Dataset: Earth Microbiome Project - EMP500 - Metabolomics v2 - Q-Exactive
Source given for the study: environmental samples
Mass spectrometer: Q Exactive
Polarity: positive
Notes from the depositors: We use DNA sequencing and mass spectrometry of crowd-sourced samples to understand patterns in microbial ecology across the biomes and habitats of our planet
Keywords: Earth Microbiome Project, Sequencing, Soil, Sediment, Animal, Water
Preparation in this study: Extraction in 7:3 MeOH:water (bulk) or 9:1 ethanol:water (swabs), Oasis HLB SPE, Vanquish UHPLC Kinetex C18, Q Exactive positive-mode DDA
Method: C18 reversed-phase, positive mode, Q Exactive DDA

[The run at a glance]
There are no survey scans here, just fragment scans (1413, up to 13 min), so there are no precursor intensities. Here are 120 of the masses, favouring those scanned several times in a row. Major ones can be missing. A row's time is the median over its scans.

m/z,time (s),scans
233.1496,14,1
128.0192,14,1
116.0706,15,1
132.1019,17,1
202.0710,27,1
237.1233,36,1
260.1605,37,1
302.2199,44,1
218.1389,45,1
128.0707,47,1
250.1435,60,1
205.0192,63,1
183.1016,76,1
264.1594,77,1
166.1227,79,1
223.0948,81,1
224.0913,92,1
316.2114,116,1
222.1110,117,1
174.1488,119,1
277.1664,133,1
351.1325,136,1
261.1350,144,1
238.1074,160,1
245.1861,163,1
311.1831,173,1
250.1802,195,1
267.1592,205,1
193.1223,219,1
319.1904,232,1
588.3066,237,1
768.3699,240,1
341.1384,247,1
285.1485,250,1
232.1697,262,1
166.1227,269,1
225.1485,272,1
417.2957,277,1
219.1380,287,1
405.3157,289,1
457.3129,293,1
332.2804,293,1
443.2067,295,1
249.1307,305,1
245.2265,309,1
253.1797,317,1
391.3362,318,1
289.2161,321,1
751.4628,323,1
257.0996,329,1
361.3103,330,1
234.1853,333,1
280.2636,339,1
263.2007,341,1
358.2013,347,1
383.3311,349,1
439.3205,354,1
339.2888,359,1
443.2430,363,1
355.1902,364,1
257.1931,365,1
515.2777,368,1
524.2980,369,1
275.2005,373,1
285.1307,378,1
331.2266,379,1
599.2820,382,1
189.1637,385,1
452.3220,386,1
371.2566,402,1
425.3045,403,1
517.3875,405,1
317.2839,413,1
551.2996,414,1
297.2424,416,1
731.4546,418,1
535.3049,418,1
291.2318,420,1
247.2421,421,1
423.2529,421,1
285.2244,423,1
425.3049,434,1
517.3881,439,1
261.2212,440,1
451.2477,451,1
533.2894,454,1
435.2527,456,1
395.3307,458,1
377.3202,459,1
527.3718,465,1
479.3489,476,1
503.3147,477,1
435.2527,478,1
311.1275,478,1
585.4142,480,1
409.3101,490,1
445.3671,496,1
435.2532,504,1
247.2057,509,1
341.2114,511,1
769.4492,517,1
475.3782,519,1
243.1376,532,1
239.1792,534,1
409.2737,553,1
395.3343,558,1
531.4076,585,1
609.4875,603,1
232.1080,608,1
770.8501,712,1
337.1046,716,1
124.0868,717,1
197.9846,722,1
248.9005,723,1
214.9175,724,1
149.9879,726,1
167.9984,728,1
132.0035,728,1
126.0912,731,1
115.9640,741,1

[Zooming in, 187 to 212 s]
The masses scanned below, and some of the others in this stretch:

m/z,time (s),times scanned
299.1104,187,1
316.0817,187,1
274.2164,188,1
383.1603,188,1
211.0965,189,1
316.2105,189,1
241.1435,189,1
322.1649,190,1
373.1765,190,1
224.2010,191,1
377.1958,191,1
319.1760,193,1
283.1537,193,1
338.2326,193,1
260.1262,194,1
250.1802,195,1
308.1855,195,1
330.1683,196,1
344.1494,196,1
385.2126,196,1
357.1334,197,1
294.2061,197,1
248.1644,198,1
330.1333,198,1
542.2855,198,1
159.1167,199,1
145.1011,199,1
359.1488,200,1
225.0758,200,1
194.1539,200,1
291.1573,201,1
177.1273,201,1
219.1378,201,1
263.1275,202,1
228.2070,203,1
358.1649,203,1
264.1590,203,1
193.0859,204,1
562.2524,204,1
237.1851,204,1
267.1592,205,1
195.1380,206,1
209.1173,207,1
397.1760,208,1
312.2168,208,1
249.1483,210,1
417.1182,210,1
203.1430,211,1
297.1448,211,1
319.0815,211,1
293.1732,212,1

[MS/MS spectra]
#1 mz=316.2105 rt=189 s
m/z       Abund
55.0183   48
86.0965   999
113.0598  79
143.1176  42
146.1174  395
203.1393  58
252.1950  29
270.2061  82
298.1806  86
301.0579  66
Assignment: By mass alone: 146.1174 C7H16NO2+, 113.0598 C6H9O2+, 86.0965 C5H12N+.

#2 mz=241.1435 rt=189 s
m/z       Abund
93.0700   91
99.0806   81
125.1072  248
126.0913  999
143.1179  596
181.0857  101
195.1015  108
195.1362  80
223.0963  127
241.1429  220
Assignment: Best ion formula, uncertain: C13H21O4+. Some main peaks are unassigned, so the spectrum may be mixed.

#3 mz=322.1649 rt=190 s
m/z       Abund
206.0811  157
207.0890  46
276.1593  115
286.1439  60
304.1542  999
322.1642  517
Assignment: Ion C17H24NO5+, likely [M+H]+ of C17H23NO5; structure open. (p = 0.88). Likely class: Carboxylic acids and derivatives. This scan alone may not settle the call.
Fragment ions:
  322.1642 = C17H24NO5+ precursor
  304.1542 = C17H22NO4+
  286.1439 = C17H20NO3+
  276.1593 = C16H22NO3+
  206.0811 = C11H12NO3+

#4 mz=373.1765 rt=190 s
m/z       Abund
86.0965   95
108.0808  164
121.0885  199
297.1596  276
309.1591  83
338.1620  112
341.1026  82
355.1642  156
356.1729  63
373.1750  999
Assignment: Best ion formula, uncertain: C20H25N2O5+. (p = 0.70).
Fragment ions:
  373.1750 = C20H25N2O5+ precursor
  356.1729 = C20H24N2O4+•
  355.1642 = C20H23N2O4+
  338.1620 = C20H22N2O3+•
  309.1591 = C19H21N2O2+
  297.1596 = C18H21N2O2+
  108.0808 = C7H10N+
  86.0965 = C5H12N+

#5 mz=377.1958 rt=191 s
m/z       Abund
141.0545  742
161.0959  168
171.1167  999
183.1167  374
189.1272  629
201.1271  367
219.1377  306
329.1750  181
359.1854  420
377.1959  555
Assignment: Ion formula C21H29O6+; adduct and structure open. (p = 1.00). Likely class: Naphthopyrans.
Fragment ions:
  377.1959 = C21H29O6+ precursor
  359.1854 = C21H27O5+
  329.1750 = C20H25O4+
  219.1377 = C14H19O2+
  201.1271 = C14H17O+
  189.1272 = C13H17O+
  183.1167 = C14H15+
  171.1167 = C13H15+
  161.0959 = C11H13O+
  141.0545 = C7H9O3+

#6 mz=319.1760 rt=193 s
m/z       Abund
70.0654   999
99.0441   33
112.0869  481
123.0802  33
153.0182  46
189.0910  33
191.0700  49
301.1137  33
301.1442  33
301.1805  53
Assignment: Tentative formulas, best first: C16H23N4O3+ 0.19. By mass alone: 112.0869 C5H10N3+, 70.0654 C4H8N+.

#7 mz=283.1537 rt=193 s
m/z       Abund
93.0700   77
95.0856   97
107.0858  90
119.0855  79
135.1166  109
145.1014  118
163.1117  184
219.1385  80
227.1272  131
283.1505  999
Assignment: Losses from the precursor: CH2O2 + H2O to 219.1385. By mass alone: 163.1117 C11H15O+, 119.0855 C9H11+, 107.0858 C8H11+, 95.0856 C7H11+, 93.0700 C7H9+.

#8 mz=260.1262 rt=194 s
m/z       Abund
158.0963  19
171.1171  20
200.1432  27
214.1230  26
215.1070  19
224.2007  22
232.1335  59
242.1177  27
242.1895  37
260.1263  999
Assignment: By mass alone: 158.0963 C11H12N+.

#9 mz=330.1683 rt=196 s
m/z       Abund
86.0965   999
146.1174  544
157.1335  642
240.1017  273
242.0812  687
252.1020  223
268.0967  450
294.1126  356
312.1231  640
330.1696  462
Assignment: Ion formula C17H25NNaO4+; adduct and structure open. This ion alone may not settle the call.

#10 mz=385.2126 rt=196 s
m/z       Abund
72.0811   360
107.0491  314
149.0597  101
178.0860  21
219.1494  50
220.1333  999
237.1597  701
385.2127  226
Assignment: Ion formula C22H29N2O4+; adduct and structure open. (p = 0.98).
Fragment ions:
  385.2127 = C22H29N2O4+ precursor
  237.1597 = C13H21N2O2+
  220.1333 = C13H18NO2+
  219.1494 = C13H19N2O+
  149.0597 = C9H9O2+
  107.0491 = C7H7O+
  72.0811 = C4H10N+

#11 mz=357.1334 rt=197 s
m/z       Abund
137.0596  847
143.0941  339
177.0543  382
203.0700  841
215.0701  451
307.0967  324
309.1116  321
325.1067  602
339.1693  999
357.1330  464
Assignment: Ion C20H21O6+, likely [M+H]+ of C20H20O6; structure open. (p = 0.78).
Fragment ions:
  357.1330 = C20H21O6+ precursor
  325.1067 = C19H17O5+
  309.1116 = C19H17O4+
  307.0967 = C19H15O4+
  215.0701 = C13H11O3+
  203.0700 = C12H11O3+
  177.0543 = C10H9O3+
  137.0596 = C8H9O2+
Possible structures (probability):
  Balanophonin, COc1cc(C2Oc3c(OC)cc(C=CC=O)cc3C2CO)ccc1O as [M+H]+: 22%
  COc1cc(C2Oc3c(OC)ccc(C=CC=O)c3C2CO)ccc1O as [M+H]+: 5%
  4alpha-hydroxypinoresinol, COc1cc(C2OC(O)C3C(c4ccc(O)c(OC)c4)OCC23)ccc1O as [M+H-H2O]+: 4%
  none of these: 69%

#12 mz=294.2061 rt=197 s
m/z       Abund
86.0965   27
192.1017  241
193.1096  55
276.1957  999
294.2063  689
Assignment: Ion C17H28NO3+, likely [M+H]+ of C17H27NO3; structure open. (p = 0.98).
Fragment ions:
  294.2063 = C17H28NO3+ precursor
  276.1957 = C17H26NO2+
  192.1017 = C11H14NO2+

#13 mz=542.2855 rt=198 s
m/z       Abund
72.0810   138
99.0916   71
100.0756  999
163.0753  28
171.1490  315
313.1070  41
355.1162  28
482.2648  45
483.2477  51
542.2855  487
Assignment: Ion C29H40N3O7+, likely [M+H]+ of C29H39N3O7; structure open. (p = 0.86).
Fragment ions:
  542.2855 = C29H40N3O7+ precursor
  483.2477 = C27H35N2O6+
  482.2648 = C27H36N3O5+
  313.1070 = C18H17O5+
  171.1490 = C9H19N2O+
  100.0756 = C5H10NO+
  99.0916 = C5H11N2+
  72.0810 = C4H10N+

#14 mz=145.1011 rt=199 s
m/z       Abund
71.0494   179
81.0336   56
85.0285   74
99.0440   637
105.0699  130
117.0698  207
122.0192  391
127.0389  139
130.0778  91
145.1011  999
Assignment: Best ion formula, uncertain: C11H13+.

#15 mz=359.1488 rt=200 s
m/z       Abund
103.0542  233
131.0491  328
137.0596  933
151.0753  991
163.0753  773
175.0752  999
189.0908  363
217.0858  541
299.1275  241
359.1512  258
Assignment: Ion formula C20H23O6+; adduct and structure open. (p = 1.00).
Fragment ions:
  359.1512 = C20H23O6+ precursor
  299.1275 = C18H19O4+
  217.0858 = C13H13O3+
  189.0908 = C12H13O2+
  175.0752 = C11H11O2+
  163.0753 = C10H11O2+
  151.0753 = C9H11O2+
  137.0596 = C8H9O2+
  131.0491 = C9H7O+
  103.0542 = C8H7+

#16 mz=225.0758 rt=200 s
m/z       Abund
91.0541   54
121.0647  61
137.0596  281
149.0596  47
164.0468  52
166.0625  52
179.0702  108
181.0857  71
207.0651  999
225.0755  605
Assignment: Ion C11H13O5+, likely [M+H]+ of C11H12O5; structure open. (p = 0.91).
Fragment ions:
  225.0755 = C11H13O5+ precursor
  207.0651 = C11H11O4+
  181.0857 = C10H13O3+
  179.0702 = C10H11O3+
  149.0596 = C9H9O2+
  137.0596 = C8H9O2+
  121.0647 = C8H9O+
  91.0541 = C7H7+

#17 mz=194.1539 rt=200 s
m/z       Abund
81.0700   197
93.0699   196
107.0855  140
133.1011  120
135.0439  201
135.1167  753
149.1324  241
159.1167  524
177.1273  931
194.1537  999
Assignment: Ion formula C12H20NO+; adduct and structure open. (p = 0.99).
Fragment ions:
  194.1537 = C12H20NO+ precursor
  177.1273 = C12H17O+
  149.1324 = C11H17+
  107.0855 = C8H11+
  93.0699 = C7H9+
  81.0700 = C6H9+

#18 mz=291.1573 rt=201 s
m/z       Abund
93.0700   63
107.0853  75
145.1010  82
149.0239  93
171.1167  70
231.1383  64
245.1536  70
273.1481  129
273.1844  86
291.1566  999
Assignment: Ion formula C15H24NaO4+; adduct and structure open. This ion alone may not settle the call. (p = 0.90).
Fragment ions:
  291.1566 = C15H24NaO4+ precursor
  231.1383 = C15H19O2+
  171.1167 = C13H15+
  107.0853 = C8H11+
  93.0700 = C7H9+

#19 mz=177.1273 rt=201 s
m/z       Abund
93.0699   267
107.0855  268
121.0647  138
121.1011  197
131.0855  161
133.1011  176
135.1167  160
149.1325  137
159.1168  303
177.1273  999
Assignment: Ion formula C12H17O+; adduct and structure open. (p = 1.00).
Fragment ions:
  177.1273 = C12H17O+ precursor
  149.1325 = C11H17+
  131.0855 = C10H11+
  121.0647 = C8H9O+
  107.0855 = C8H11+
  93.0699 = C7H9+

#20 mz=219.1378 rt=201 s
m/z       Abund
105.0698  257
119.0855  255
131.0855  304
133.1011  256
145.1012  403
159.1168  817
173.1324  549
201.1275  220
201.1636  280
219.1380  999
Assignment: Ion formula C14H19O2+; adduct and structure open. (p = 1.00).
Fragment ions:
  219.1380 = C14H19O2+ precursor
  201.1275 = C14H17O+
  173.1324 = C13H17+
  131.0855 = C10H11+
  119.0855 = C9H11+
  105.0698 = C8H9+

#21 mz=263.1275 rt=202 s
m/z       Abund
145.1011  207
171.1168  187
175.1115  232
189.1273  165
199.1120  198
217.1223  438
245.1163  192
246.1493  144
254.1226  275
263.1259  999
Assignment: Losses from the precursor: H2O to 245.1163, CH2O2 to 217.1223, CH2O2 + H2O to 199.1120, C2H2O3 to 189.1273. By mass alone: 171.1168 C13H15+.

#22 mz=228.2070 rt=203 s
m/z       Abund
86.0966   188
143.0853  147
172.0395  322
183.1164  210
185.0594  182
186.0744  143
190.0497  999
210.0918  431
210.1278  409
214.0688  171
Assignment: By mass alone: 86.0966 C5H12N+.

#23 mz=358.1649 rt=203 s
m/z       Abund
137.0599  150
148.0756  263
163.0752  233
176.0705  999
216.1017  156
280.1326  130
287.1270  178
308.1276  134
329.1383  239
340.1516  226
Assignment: Ion formula C20H24NO5+; adduct and structure open. (p = 0.99).
Fragment ions:
  329.1383 = C19H21O5+
  308.1276 = C19H18NO3+
  287.1270 = C17H19O4+
  280.1326 = C18H18NO2+
  216.1017 = C13H14NO2+
  176.0705 = C10H10NO2+
  163.0752 = C10H11O2+
  148.0756 = C9H10NO+
  137.0599 = C8H9O2+

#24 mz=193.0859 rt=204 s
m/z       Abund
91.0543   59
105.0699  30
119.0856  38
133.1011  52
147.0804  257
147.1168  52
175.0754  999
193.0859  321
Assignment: Ion C11H13O3+, likely [M+H]+ of C11H12O3; structure open. (p = 0.97).
Fragment ions:
  193.0859 = C11H13O3+ precursor
  175.0754 = C11H11O2+
  147.0804 = C10H11O+
  91.0543 = C7H7+
Possible structures for C11H12O3 [M+H]+ (probability):
  5-Methylmellein, Cc1ccc(O)c2c1CC(C)OC2=O: 13%
  8-methoxy-3-methyl-3,4-dihydro-1H-2-benzopyran-1-one, COc1cccc2c1C(=O)OC(C)C2: 13%
  8-hydroxy-3,7-dimethyl-3,4-dihydroisochromen-1-one, Cc1ccc2c(c1O)C(=O)OC(C)C2: 5%
  8-hydroxy-3,6-dimethyl-3,4-dihydroisochromen-1-one, Cc1cc(O)c2c(c1)CC(C)OC2=O: 5%
  none of these: 64%

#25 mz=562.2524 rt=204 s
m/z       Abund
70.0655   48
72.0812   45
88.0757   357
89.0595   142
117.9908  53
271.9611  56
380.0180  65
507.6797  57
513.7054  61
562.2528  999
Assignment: Ion C29H37N3NaO7+, likely [M+Na]+ of C29H37N3O7; structure open. This ion alone may not settle the call. (p = 0.74).
Fragment ions:
  562.2528 = C29H37N3NaO7+ precursor
  117.9908 = C4HNNaO2+
  88.0757 = C4H10NO+
  72.0812 = C4H10N+
  70.0655 = C4H8N+

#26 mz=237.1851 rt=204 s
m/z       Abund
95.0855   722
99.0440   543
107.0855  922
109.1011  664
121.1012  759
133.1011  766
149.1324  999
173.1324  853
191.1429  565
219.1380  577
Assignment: Ion formula C15H25O2+; adduct and structure open. (p = 1.00).
Fragment ions:
  191.1429 = C13H19O+
  173.1324 = C13H17+
  149.1324 = C11H17+
  109.1011 = C8H13+
  107.0855 = C8H11+
  99.0440 = C5H7O2+
  95.0855 = C7H11+

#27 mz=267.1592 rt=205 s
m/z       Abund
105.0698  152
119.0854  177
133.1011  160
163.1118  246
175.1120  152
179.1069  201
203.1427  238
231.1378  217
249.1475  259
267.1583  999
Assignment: Ion formula C15H23O4+; adduct and structure open. (p = 1.00).
Fragment ions:
  267.1583 = C15H23O4+ precursor
  249.1475 = C15H21O3+
  231.1378 = C15H19O2+
  203.1427 = C14H19O+
  179.1069 = C11H15O2+
  175.1120 = C12H15O+
  163.1118 = C11H15O+
  119.0854 = C9H11+
  105.0698 = C8H9+

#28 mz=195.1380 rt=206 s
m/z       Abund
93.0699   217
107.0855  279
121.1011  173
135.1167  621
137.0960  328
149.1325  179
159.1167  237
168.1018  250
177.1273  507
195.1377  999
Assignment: Ion formula C12H19O2+; adduct and structure open. (p = 1.00).
Fragment ions:
  195.1377 = C12H19O2+ precursor
  177.1273 = C12H17O+
  149.1325 = C11H17+
  137.0960 = C9H13O+
  107.0855 = C8H11+
  93.0699 = C7H9+

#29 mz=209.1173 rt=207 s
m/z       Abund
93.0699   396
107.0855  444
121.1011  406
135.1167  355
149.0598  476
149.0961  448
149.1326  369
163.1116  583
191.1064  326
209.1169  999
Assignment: Ion formula C12H17O3+; adduct and structure open. (p = 0.99).
Fragment ions:
  209.1169 = C12H17O3+ precursor
  191.1064 = C12H15O2+
  163.1116 = C11H15O+
  149.0961 = C10H13O+
  149.0598 = C9H9O2+
  107.0855 = C8H11+
  93.0699 = C7H9+

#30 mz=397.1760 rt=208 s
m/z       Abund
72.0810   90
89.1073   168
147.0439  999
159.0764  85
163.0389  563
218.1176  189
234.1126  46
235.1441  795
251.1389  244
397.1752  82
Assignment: Likely O=C(C=Cc1ccc(O)cc1)NCCCCNC(=O)C=Cc1ccc(O)c(O)c1 (C22H24N2O5, [M+H]+). (p = 0.75). Likely class: Cinnamic acids and derivatives.
Fragment ions:
  397.1752 = C22H25N2O5+ precursor
  251.1389 = C13H19N2O3+
  235.1441 = C13H19N2O2+
  234.1126 = C13H16NO3+
  218.1176 = C13H16NO2+
  163.0389 = C9H7O3+ caffeoyl acylium
  159.0764 = C6H11N2O3+
  147.0439 = C9H7O2+ coumaroyl acylium
  89.1073 = C4H13N2+
  72.0810 = C4H10N+
Possible structures for C22H24N2O5 [M+H]+ (probability):
  O=C(C=Cc1ccc(O)cc1)NCCCCNC(=O)C=Cc1ccc(O)c(O)c1: 75%
  none of these: 25%

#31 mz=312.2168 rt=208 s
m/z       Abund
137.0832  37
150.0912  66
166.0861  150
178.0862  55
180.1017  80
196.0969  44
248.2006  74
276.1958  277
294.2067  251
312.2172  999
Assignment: Ion C17H30NO4+, likely [M+H]+ of C17H29NO4; structure open. (p = 0.82).
Fragment ions:
  312.2172 = C17H30NO4+ precursor
  294.2067 = C17H28NO3+
  276.1958 = C17H26NO2+
  248.2006 = C16H26NO+
  196.0969 = C10H14NO3+
  180.1017 = C10H14NO2+
  166.0861 = C9H12NO2+
  150.0912 = C9H12NO+
  137.0832 = C8H11NO+•

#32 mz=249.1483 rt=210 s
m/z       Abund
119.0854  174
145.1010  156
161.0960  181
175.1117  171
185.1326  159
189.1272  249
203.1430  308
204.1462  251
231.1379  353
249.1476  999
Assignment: Ion C15H21O3+, likely [M+H]+ of C15H20O3; structure open. (p = 0.81). Likely class: Prenol lipids.
Fragment ions:
  249.1476 = C15H21O3+ precursor
  231.1379 = C15H19O2+
  203.1430 = C14H19O+
  189.1272 = C13H17O+
  185.1326 = C14H17+
  175.1117 = C12H15O+
  161.0960 = C11H13O+
  119.0854 = C9H11+

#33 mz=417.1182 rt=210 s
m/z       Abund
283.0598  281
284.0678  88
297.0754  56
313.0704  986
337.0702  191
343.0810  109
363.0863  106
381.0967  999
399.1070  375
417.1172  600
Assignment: Tentatively CC1OC(c2c(O)cc(O)c3c(=O)cc(-c4ccc(O)cc4)oc23)C(O)C(O)C1O or a related isomer (C21H20O9, [M+H]+). (p = 0.51). Likely class: Flavonoids.
Fragment ions:
  417.1172 = C21H21O9+ precursor
  399.1070 = C21H19O8+
  381.0967 = C21H17O7+
  363.0863 = C21H15O6+
  343.0810 = C18H15O7+
  337.0702 = C19H13O6+
  313.0704 = C17H13O6+
  297.0754 = C17H13O5+
  283.0598 = C16H11O5+
Possible structures for C21H20O9 [M+H]+ (probability):
  CC1OC(c2c(O)cc(O)c3c(=O)cc(-c4ccc(O)cc4)oc23)C(O)C(O)C1O: 28%
  none of these: 72%

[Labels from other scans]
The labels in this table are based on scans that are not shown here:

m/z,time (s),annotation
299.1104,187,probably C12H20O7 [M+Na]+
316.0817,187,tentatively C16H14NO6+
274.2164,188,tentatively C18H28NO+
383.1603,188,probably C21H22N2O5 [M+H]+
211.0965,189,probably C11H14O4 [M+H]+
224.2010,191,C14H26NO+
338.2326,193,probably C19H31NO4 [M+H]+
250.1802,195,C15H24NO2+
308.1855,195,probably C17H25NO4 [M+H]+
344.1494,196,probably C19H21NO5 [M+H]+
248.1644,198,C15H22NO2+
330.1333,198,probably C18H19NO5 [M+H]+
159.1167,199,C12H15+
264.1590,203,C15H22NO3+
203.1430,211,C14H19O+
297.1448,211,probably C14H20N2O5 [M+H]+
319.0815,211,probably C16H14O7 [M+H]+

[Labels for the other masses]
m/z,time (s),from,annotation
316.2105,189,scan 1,not assigned
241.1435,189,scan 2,tentatively C13H21O4+ (the spectrum may be mixed)
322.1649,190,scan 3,probably C17H23NO5 [M+H]+
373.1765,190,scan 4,tentatively C20H25N2O5+
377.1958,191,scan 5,C21H29O6+
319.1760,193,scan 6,not assigned
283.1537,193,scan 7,not assigned
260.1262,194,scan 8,not assigned
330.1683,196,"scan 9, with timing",probably [M+Na]+ of the molecule that gives 308.1855 (C17H25NO4)
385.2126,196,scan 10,C22H29N2O4+
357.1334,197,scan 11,probably C20H20O6 [M+H]+
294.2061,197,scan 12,probably C17H27NO3 [M+H]+
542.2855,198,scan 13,probably C29H39N3O7 [M+H]+
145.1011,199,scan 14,tentatively C11H13+
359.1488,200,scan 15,C20H23O6+
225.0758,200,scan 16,probably C11H12O5 [M+H]+
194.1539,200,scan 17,C12H20NO+
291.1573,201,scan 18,probably C15H24NaO4+
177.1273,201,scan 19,C12H17O+
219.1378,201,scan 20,C14H19O2+
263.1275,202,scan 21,not assigned
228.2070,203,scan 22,not assigned
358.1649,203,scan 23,C20H24NO5+
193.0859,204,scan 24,probably C11H12O3 [M+H]+
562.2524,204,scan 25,probably C29H37N3O7 [M+Na]+
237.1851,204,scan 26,C15H25O2+
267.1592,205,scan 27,C15H23O4+
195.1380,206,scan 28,C12H19O2+
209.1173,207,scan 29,C12H17O3+
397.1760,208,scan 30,"likely O=C(C=Cc1ccc(O)cc1)NCCCCNC(=O)C=Cc1ccc(O)c(O)c1, C22H24N2O5 [M+H]+"
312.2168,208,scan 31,probably C17H29NO4 [M+H]+
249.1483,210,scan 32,probably C15H20O3 [M+H]+
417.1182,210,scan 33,"tentatively CC1OC(c2c(O)cc(O)c3c(=O)cc(-c4ccc(O)cc4)oc23)C(O)C(O)C1O or an isomer, C21H20O9 [M+H]+"
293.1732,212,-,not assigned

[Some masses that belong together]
- At 195 s, 2 masses probably come from one molecule, C17H25NO4: 308.1855 [M+H]+ and 330.1683 [M+Na]+.